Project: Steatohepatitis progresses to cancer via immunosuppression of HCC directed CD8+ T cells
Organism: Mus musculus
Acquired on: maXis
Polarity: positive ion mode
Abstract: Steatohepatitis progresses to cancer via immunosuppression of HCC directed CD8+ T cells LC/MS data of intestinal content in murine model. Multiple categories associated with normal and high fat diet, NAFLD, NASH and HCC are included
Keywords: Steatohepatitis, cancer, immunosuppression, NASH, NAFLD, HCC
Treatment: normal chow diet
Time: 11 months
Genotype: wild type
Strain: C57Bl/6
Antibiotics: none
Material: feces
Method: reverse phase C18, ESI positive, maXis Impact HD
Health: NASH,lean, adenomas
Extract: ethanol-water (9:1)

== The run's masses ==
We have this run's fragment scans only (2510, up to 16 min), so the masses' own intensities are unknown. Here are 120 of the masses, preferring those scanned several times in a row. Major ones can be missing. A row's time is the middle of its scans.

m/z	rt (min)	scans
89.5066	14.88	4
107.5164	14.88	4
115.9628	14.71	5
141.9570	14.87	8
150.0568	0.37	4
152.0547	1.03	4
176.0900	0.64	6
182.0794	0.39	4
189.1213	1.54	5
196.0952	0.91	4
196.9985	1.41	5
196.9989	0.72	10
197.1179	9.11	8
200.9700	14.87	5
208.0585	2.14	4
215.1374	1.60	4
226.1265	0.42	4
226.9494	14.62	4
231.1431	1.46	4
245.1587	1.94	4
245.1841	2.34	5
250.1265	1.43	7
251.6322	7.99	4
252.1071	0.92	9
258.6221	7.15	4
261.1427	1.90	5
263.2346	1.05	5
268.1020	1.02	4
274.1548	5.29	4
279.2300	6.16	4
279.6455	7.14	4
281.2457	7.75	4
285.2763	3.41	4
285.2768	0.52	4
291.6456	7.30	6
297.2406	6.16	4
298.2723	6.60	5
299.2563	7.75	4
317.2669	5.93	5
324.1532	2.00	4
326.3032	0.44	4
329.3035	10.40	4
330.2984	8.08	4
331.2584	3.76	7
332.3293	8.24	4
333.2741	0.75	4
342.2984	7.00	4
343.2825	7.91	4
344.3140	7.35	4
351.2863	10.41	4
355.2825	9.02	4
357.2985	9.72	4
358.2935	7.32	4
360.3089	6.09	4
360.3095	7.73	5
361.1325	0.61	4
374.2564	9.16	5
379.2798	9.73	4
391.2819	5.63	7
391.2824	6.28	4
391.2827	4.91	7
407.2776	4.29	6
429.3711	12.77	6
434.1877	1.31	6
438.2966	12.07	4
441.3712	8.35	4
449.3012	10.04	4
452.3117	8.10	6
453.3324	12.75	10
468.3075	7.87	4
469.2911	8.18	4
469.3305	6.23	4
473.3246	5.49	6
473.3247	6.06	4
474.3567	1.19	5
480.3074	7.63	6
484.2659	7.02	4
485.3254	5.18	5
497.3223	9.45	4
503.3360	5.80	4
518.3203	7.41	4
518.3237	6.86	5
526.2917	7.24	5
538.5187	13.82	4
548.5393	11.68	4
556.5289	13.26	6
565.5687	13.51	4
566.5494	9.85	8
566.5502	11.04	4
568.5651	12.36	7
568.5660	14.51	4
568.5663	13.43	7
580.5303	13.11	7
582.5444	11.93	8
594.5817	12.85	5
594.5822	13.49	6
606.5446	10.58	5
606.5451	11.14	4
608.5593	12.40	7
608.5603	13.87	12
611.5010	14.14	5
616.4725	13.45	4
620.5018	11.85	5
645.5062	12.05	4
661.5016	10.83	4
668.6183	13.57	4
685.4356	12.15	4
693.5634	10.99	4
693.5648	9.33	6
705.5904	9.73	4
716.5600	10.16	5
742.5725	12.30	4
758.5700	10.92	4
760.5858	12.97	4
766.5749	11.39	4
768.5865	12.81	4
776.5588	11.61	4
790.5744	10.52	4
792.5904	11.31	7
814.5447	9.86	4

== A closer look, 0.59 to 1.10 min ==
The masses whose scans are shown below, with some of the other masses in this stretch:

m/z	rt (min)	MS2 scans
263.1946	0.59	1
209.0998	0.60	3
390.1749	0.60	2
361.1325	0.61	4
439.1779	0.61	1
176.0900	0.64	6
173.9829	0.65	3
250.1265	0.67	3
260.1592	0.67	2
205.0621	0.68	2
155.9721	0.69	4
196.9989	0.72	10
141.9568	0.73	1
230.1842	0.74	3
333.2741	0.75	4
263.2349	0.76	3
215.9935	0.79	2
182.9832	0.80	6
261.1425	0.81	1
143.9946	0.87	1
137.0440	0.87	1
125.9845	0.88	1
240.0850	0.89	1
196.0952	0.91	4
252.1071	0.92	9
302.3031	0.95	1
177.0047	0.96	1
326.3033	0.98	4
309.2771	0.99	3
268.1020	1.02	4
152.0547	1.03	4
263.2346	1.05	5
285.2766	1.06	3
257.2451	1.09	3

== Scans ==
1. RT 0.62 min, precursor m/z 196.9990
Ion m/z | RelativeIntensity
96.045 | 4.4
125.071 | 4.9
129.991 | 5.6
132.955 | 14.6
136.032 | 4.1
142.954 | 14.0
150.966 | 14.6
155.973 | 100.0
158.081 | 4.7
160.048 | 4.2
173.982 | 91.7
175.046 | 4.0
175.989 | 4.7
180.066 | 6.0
Reads as inorganic or metal-containing ion. Estimated probability 0.80.

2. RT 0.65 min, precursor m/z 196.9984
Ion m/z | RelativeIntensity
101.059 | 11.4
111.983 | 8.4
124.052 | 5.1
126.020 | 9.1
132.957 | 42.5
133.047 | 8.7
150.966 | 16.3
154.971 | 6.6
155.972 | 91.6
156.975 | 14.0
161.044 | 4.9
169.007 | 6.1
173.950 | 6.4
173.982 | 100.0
Reads as inorganic or metal-containing ion. Estimated probability 0.80.

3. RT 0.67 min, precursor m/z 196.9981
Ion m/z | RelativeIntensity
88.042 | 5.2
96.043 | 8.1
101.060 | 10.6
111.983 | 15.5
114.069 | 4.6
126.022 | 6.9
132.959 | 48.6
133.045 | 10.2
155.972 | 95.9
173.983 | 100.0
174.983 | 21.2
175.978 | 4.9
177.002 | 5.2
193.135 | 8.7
Reads as inorganic or metal-containing ion. Estimated probability 0.80.

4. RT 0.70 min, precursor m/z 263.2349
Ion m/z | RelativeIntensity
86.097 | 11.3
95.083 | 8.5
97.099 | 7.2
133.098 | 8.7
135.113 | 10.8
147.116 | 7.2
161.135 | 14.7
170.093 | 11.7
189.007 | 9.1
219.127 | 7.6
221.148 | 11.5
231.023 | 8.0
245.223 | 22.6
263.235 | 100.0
Neutral losses: H2O to 245.223. Fragments with one fitting formula: 147.116 C11H15+, 97.099 C7H13+, 86.097 C5H12N+. No confident formula. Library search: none.

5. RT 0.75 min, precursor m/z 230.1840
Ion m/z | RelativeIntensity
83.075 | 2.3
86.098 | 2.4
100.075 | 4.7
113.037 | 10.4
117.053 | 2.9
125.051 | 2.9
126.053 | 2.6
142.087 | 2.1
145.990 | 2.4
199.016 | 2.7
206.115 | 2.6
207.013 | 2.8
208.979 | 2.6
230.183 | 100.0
Ion formula probably C11H24N3O2+. A better scan would help confirm this.

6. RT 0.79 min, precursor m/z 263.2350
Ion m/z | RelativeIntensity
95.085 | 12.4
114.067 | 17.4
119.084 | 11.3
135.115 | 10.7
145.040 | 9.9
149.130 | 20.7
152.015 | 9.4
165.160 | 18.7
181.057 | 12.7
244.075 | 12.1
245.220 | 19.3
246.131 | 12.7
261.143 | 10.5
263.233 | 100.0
Ion formula probably C18H31O+.

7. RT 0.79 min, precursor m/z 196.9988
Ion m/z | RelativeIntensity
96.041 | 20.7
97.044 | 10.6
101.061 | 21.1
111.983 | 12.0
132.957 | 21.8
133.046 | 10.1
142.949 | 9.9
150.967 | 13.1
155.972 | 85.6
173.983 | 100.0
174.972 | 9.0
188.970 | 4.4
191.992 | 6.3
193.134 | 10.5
Reads as inorganic or metal-containing ion. Estimated probability 0.80.

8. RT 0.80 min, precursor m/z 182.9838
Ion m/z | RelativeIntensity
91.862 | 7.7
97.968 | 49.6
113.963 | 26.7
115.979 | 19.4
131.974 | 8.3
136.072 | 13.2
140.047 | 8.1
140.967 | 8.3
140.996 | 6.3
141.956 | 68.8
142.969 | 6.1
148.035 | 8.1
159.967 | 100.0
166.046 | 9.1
Reads as inorganic or metal-containing ion. Estimated probability 0.80.

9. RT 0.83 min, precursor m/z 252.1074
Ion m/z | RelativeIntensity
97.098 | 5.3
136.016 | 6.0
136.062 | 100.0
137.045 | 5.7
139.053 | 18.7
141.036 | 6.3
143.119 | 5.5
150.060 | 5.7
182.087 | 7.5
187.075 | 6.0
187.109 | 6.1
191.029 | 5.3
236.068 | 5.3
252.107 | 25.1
Ion formula probably C10H14N5O3+. Estimated probability 0.68.
Structure candidates for C10H13N5O3 [M+H]+, most likely first:
  0.26 cordycepin, Nc1ncnc2c1ncn2C1OC(CO)CC1O
  0.74 other
Peak formulas, by exact mass:
  136.062 = C5H6N5+
  137.045 = C5H5N4O+
  252.107 = C10H14N5O3+ (precursor)

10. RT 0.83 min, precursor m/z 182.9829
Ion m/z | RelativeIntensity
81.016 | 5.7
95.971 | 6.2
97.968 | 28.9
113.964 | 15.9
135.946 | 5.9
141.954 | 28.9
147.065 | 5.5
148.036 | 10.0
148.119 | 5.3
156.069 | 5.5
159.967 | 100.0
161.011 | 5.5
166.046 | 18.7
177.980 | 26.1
Reads as inorganic or metal-containing ion. Estimated probability 0.80.

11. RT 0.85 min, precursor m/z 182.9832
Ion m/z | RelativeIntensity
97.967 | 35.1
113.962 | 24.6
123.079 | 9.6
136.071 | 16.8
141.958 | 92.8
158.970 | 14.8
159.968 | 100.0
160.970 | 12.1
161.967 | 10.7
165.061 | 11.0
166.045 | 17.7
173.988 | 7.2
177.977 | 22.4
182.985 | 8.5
Reads as inorganic or metal-containing ion. Estimated probability 0.80.

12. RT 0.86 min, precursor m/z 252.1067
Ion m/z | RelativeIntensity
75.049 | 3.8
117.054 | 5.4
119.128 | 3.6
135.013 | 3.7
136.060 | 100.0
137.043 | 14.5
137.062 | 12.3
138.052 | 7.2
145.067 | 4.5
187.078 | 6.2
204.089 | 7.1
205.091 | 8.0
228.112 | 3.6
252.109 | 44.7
Ion C10H14N5O3+, likely [M+H]+ of C10H13N5O3; structure open. Estimated probability 0.86.
Structure candidates for C10H13N5O3 [M+H]+, most likely first:
  0.14 cordycepin, Nc1ncnc2c1ncn2C1OC(CO)CC1O
  0.04 Oxetanocin A, Nc1ncnc2c1ncn2C1OC(CO)C1CO
  0.03 Deoxyadenosine, Nc1ncnc2c1ncn2C1CC(O)C(CO)O1
  0.79 other
Peak formulas, by exact mass:
  117.054 = C5H9O3+
  136.060 = C5H6N5+
  137.043 = C5H5N4O+
  252.109 = C10H14N5O3+ (precursor)

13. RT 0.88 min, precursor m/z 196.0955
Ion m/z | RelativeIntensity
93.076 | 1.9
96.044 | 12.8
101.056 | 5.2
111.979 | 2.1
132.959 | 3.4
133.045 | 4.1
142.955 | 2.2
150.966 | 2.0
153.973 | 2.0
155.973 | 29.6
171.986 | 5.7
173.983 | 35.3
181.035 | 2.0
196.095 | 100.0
Ion formula probably C10H14NO3+. A better scan would help confirm this.

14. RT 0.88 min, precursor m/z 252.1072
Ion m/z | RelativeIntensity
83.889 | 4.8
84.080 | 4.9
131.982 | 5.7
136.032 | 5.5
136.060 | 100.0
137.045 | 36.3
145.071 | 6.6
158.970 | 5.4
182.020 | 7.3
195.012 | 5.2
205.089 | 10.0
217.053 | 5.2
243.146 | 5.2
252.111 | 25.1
Ion C10H14N5O3+, likely [M+H]+ of C10H13N5O3; structure open. Estimated probability 0.77.
Structure candidates for C10H13N5O3 [M+H]+, most likely first:
  0.26 cordycepin, Nc1ncnc2c1ncn2C1OC(CO)CC1O
  0.03 5'-deoxyadenosine, CC1OC(n2cnc3c(N)ncnc32)C(O)C1O
  0.71 other
Peak formulas, by exact mass:
  84.080 = C5H10N+
  136.060 = C5H6N5+
  137.045 = C5H5N4O+
  145.071 = C4H9N4O2+

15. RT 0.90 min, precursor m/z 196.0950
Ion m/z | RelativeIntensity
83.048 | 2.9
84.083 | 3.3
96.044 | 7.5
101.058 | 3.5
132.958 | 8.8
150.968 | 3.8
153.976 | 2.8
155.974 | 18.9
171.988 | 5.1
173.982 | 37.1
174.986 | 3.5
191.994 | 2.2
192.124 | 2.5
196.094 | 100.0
Ion formula probably C10H14NO3+. A better scan would help confirm this.

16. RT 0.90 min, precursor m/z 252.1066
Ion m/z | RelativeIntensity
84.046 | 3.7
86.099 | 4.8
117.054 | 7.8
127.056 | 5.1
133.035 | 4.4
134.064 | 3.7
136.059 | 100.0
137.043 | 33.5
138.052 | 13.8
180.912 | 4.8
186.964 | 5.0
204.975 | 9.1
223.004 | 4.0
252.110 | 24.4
Ion C10H14N5O3+, likely [M+H]+ of C10H13N5O3; structure open. A better scan would help confirm this. Estimated probability 0.86.
Structure candidates for C10H13N5O3 [M+H]+, most likely first:
  0.11 cordycepin, Nc1ncnc2c1ncn2C1OC(CO)CC1O
  0.06 Oxetanocin A, Nc1ncnc2c1ncn2C1OC(CO)C1CO
  0.05 5'-deoxyadenosine, CC1OC(n2cnc3c(N)ncnc32)C(O)C1O
  0.04 Deoxyadenosine, Nc1ncnc2c1ncn2C1CC(O)C(CO)O1
  0.74 other
Peak formulas, by exact mass:
  117.054 = C5H9O3+
  136.059 = C5H6N5+
  137.043 = C5H5N4O+

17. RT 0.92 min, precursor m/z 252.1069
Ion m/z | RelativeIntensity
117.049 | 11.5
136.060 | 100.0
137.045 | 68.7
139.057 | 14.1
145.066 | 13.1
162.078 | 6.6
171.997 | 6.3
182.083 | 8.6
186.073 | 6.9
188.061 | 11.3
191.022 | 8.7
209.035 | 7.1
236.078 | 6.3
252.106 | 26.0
Ion C10H14N5O3+, likely [M+H]+ of C10H13N5O3; structure open. Estimated probability 0.86. Likely class: Imidazopyrimidines.
Structure candidates for C10H13N5O3 [M+H]+, most likely first:
  0.26 cordycepin, Nc1ncnc2c1ncn2C1OC(CO)CC1O
  0.04 5'-deoxyadenosine, CC1OC(n2cnc3c(N)ncnc32)C(O)C1O
  0.70 other
Peak formulas, by exact mass:
  136.060 = C5H6N5+
  137.045 = C5H5N4O+
  236.078 = C9H10N5O3+ loss of CH4
  252.106 = C10H14N5O3+ (precursor)

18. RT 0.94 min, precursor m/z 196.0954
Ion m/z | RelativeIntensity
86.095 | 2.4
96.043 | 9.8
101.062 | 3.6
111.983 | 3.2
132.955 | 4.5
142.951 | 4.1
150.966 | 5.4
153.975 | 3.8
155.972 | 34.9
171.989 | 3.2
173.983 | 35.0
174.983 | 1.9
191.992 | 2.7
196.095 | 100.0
Ion formula probably C10H14NO3+. A better scan would help confirm this.

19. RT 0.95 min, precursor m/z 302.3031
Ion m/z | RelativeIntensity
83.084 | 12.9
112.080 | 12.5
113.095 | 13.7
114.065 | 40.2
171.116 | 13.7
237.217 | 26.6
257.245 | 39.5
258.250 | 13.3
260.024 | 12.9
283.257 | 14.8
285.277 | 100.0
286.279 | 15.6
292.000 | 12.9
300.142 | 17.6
Ion formula probably C18H40NO2+. Some main peaks are unassigned, so the spectrum may be mixed.

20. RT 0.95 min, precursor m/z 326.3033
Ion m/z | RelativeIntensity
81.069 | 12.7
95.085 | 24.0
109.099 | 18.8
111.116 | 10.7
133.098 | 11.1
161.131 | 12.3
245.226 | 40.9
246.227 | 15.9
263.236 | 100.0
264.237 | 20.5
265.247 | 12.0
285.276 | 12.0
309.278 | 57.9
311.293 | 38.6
The ion is C20H40NO2+. Estimated probability 0.95.
Peak formulas, by exact mass:
  81.069 = C6H9+
  95.085 = C7H11+
  109.099 = C8H13+
  111.116 = C8H15+
  161.131 = C12H17+
  245.226 = C18H29+
  263.236 = C18H31O+
  285.276 = C18H37O2+ loss of C2H3N
  309.278 = C20H37O2+ loss of NH3

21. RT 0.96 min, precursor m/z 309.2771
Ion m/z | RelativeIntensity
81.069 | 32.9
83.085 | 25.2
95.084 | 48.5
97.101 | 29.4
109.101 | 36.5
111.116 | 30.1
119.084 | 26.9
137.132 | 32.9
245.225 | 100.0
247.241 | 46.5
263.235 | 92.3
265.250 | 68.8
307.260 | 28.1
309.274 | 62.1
The ion is C20H37O2+. Estimated probability 0.99. Likely class: Fatty Acyls.
Peak formulas, by exact mass:
  81.069 = C6H9+
  83.085 = C6H11+
  95.084 = C7H11+
  97.101 = C7H13+
  109.101 = C8H13+
  111.116 = C8H15+
  119.084 = C9H11+
  137.132 = C10H17+
  245.225 = C18H29+
  247.241 = C18H31+ loss of C2H6O2
  263.235 = C18H31O+ loss of C2H6O
  265.250 = C18H33O+ loss of C2H4O
  309.274 = C20H37O2+ (precursor)

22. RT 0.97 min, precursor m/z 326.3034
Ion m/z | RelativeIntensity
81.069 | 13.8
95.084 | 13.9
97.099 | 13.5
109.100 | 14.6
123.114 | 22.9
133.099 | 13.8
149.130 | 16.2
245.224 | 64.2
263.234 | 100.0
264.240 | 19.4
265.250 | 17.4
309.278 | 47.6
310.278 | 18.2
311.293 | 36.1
Ion C20H40NO2+, likely [M+NH4]+ of C20H36O2; structure open. Estimated probability 0.75. Likely class: Fatty Acyls.
Peak formulas, by exact mass:
  81.069 = C6H9+
  95.084 = C7H11+
  97.099 = C7H13+
  109.100 = C8H13+
  133.099 = C10H13+
  149.130 = C11H17+
  245.224 = C18H29+
  263.234 = C18H31O+
  265.250 = C18H33O+ loss of C2H7NO
  309.278 = C20H37O2+ loss of NH3

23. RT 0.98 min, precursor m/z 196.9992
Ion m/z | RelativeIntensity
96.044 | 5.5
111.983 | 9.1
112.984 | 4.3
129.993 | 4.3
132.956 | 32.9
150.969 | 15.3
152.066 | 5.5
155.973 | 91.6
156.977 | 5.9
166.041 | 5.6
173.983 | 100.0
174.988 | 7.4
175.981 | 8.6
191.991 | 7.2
Reads as inorganic or metal-containing ion. Estimated probability 0.80.

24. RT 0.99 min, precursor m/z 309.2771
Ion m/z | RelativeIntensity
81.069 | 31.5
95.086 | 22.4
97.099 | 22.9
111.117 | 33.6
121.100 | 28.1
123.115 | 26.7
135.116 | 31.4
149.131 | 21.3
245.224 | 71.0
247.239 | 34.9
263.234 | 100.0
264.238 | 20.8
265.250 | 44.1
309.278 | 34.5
The ion is C20H37O2+. Estimated probability 0.97. Likely class: Fatty Acyls. A better scan would help confirm this.
Peak formulas, by exact mass:
  81.069 = C6H9+
  95.086 = C7H11+
  97.099 = C7H13+
  111.117 = C8H15+
  121.100 = C9H13+
  123.115 = C9H15+
  135.116 = C10H15+
  149.131 = C11H17+
  245.224 = C18H29+
  247.239 = C18H31+ loss of C2H6O2
  263.234 = C18H31O+ loss of C2H6O
  265.250 = C18H33O+ loss of C2H4O
  309.278 = C20H37O2+ (precursor)

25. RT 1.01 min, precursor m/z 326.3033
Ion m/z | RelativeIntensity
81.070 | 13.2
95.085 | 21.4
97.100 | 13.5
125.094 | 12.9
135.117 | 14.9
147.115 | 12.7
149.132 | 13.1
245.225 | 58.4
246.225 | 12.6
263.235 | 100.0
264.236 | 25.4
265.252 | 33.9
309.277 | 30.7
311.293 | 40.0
The ion is C20H40NO2+. Estimated probability 0.95.
Peak formulas, by exact mass:
  81.070 = C6H9+
  95.085 = C7H11+
  97.100 = C7H13+
  125.094 = C8H13O+
  135.117 = C10H15+
  147.115 = C11H15+
  149.132 = C11H17+
  245.225 = C18H29+
  263.235 = C18H31O+
  265.252 = C18H33O+ loss of C2H7NO
  309.277 = C20H37O2+ loss of NH3

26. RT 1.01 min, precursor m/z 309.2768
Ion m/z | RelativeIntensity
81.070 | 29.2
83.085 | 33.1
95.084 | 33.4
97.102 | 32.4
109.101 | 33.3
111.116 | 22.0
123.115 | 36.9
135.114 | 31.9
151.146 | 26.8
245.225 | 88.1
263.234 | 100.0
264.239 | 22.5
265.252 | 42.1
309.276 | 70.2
The ion is C20H37O2+. Estimated probability 0.97. Likely class: Fatty Acyls. A better scan would help confirm this.
Peak formulas, by exact mass:
  81.070 = C6H9+
  83.085 = C6H11+
  95.084 = C7H11+
  97.102 = C7H13+
  109.101 = C8H13+
  111.116 = C8H15+
  123.115 = C9H15+
  135.114 = C10H15+
  151.146 = C11H19+
  245.225 = C18H29+
  263.234 = C18H31O+ loss of C2H6O
  265.252 = C18H33O+ loss of C2H4O
  309.276 = C20H37O2+ (precursor)

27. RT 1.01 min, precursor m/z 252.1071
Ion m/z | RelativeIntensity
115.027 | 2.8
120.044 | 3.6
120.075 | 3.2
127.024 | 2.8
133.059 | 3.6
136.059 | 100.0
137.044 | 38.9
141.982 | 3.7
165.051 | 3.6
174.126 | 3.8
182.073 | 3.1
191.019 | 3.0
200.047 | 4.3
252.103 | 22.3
Ion C10H14N5O3+, likely [M+H]+ of C10H13N5O3; structure open. A better scan would help confirm this. Estimated probability 0.84.
Structure candidates for C10H13N5O3 [M+H]+, most likely first:
  0.09 cordycepin, Nc1ncnc2c1ncn2C1OC(CO)CC1O
  0.04 Oxetanocin A, Nc1ncnc2c1ncn2C1OC(CO)C1CO
  0.03 5'-deoxyadenosine, CC1OC(n2cnc3c(N)ncnc32)C(O)C1O
  0.84 other
Peak formulas, by exact mass:
  136.059 = C5H6N5+
  137.044 = C5H5N4O+

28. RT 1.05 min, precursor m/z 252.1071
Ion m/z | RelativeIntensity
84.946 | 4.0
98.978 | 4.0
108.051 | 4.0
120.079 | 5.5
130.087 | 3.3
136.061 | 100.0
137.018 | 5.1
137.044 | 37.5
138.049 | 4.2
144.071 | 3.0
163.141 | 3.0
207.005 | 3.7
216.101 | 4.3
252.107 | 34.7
Ion C10H14N5O3+, likely [M+H]+ of C10H13N5O3; structure open. Estimated probability 0.86.
Structure candidates for C10H13N5O3 [M+H]+, most likely first:
  0.35 cordycepin, Nc1ncnc2c1ncn2C1OC(CO)CC1O
  0.06 5'-deoxyadenosine, CC1OC(n2cnc3c(N)ncnc32)C(O)C1O
  0.59 other
Peak formulas, by exact mass:
  120.079 = C8H10N+
  136.061 = C5H6N5+
  137.044 = C5H5N4O+
  252.107 = C10H14N5O3+ (precursor)

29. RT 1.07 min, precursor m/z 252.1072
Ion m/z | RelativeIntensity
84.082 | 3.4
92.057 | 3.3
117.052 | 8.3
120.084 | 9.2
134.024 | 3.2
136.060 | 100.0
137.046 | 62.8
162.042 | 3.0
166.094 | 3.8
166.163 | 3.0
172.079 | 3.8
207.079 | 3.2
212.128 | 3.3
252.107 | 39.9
Tentatively Deoxyadenosine, Nc1ncnc2c1ncn2C1CC(O)C(CO)O1 (C10H13N5O3, [M+H]+). Estimated probability 0.57.
Structure candidates for C10H13N5O3 [M+H]+, most likely first:
  0.57 Deoxyadenosine, Nc1ncnc2c1ncn2C1CC(O)C(CO)O1
  0.04 5'-deoxyadenosine, CC1OC(n2cnc3c(N)ncnc32)C(O)C1O
  0.04 cordycepin, Nc1ncnc2c1ncn2C1OC(CO)CC1O
  0.35 other
Peak formulas, by exact mass:
  136.060 = C5H6N5+
  252.107 = C10H14N5O3+ (precursor)

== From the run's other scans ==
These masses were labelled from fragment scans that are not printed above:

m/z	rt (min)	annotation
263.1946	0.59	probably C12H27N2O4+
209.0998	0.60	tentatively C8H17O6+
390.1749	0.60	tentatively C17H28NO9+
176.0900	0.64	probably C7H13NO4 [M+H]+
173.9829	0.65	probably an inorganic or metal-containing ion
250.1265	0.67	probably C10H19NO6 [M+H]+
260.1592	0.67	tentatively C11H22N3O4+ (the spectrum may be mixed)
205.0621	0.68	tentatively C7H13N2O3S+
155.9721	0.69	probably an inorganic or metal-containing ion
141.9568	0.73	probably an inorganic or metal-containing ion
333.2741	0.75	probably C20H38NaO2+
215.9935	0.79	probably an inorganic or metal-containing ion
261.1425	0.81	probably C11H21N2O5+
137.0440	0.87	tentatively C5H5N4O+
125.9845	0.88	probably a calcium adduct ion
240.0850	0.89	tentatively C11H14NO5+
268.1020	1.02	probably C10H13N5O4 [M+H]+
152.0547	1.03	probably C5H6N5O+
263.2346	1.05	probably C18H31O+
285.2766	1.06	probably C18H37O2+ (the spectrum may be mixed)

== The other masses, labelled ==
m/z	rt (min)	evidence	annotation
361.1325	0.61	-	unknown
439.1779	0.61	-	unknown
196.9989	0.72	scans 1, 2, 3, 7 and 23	probably an inorganic or metal-containing ion
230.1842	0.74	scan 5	tentatively C11H24N3O2+
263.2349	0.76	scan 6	tentatively C18H31O+
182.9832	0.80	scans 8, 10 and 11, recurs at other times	probably an inorganic or metal-containing ion (perhaps background, or a peak's tail)
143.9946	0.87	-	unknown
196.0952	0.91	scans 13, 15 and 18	tentatively C10H14NO3+
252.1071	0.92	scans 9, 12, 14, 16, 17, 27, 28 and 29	tentatively Deoxyadenosine, C10H13N5O3 [M+H]+
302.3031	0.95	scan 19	tentatively C18H40NO2+ (the spectrum may be mixed)
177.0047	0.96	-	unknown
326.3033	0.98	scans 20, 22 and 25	probably C20H36O2 [M+NH4]+
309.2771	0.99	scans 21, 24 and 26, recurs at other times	C20H37O2+ (perhaps background, or a peak's tail)
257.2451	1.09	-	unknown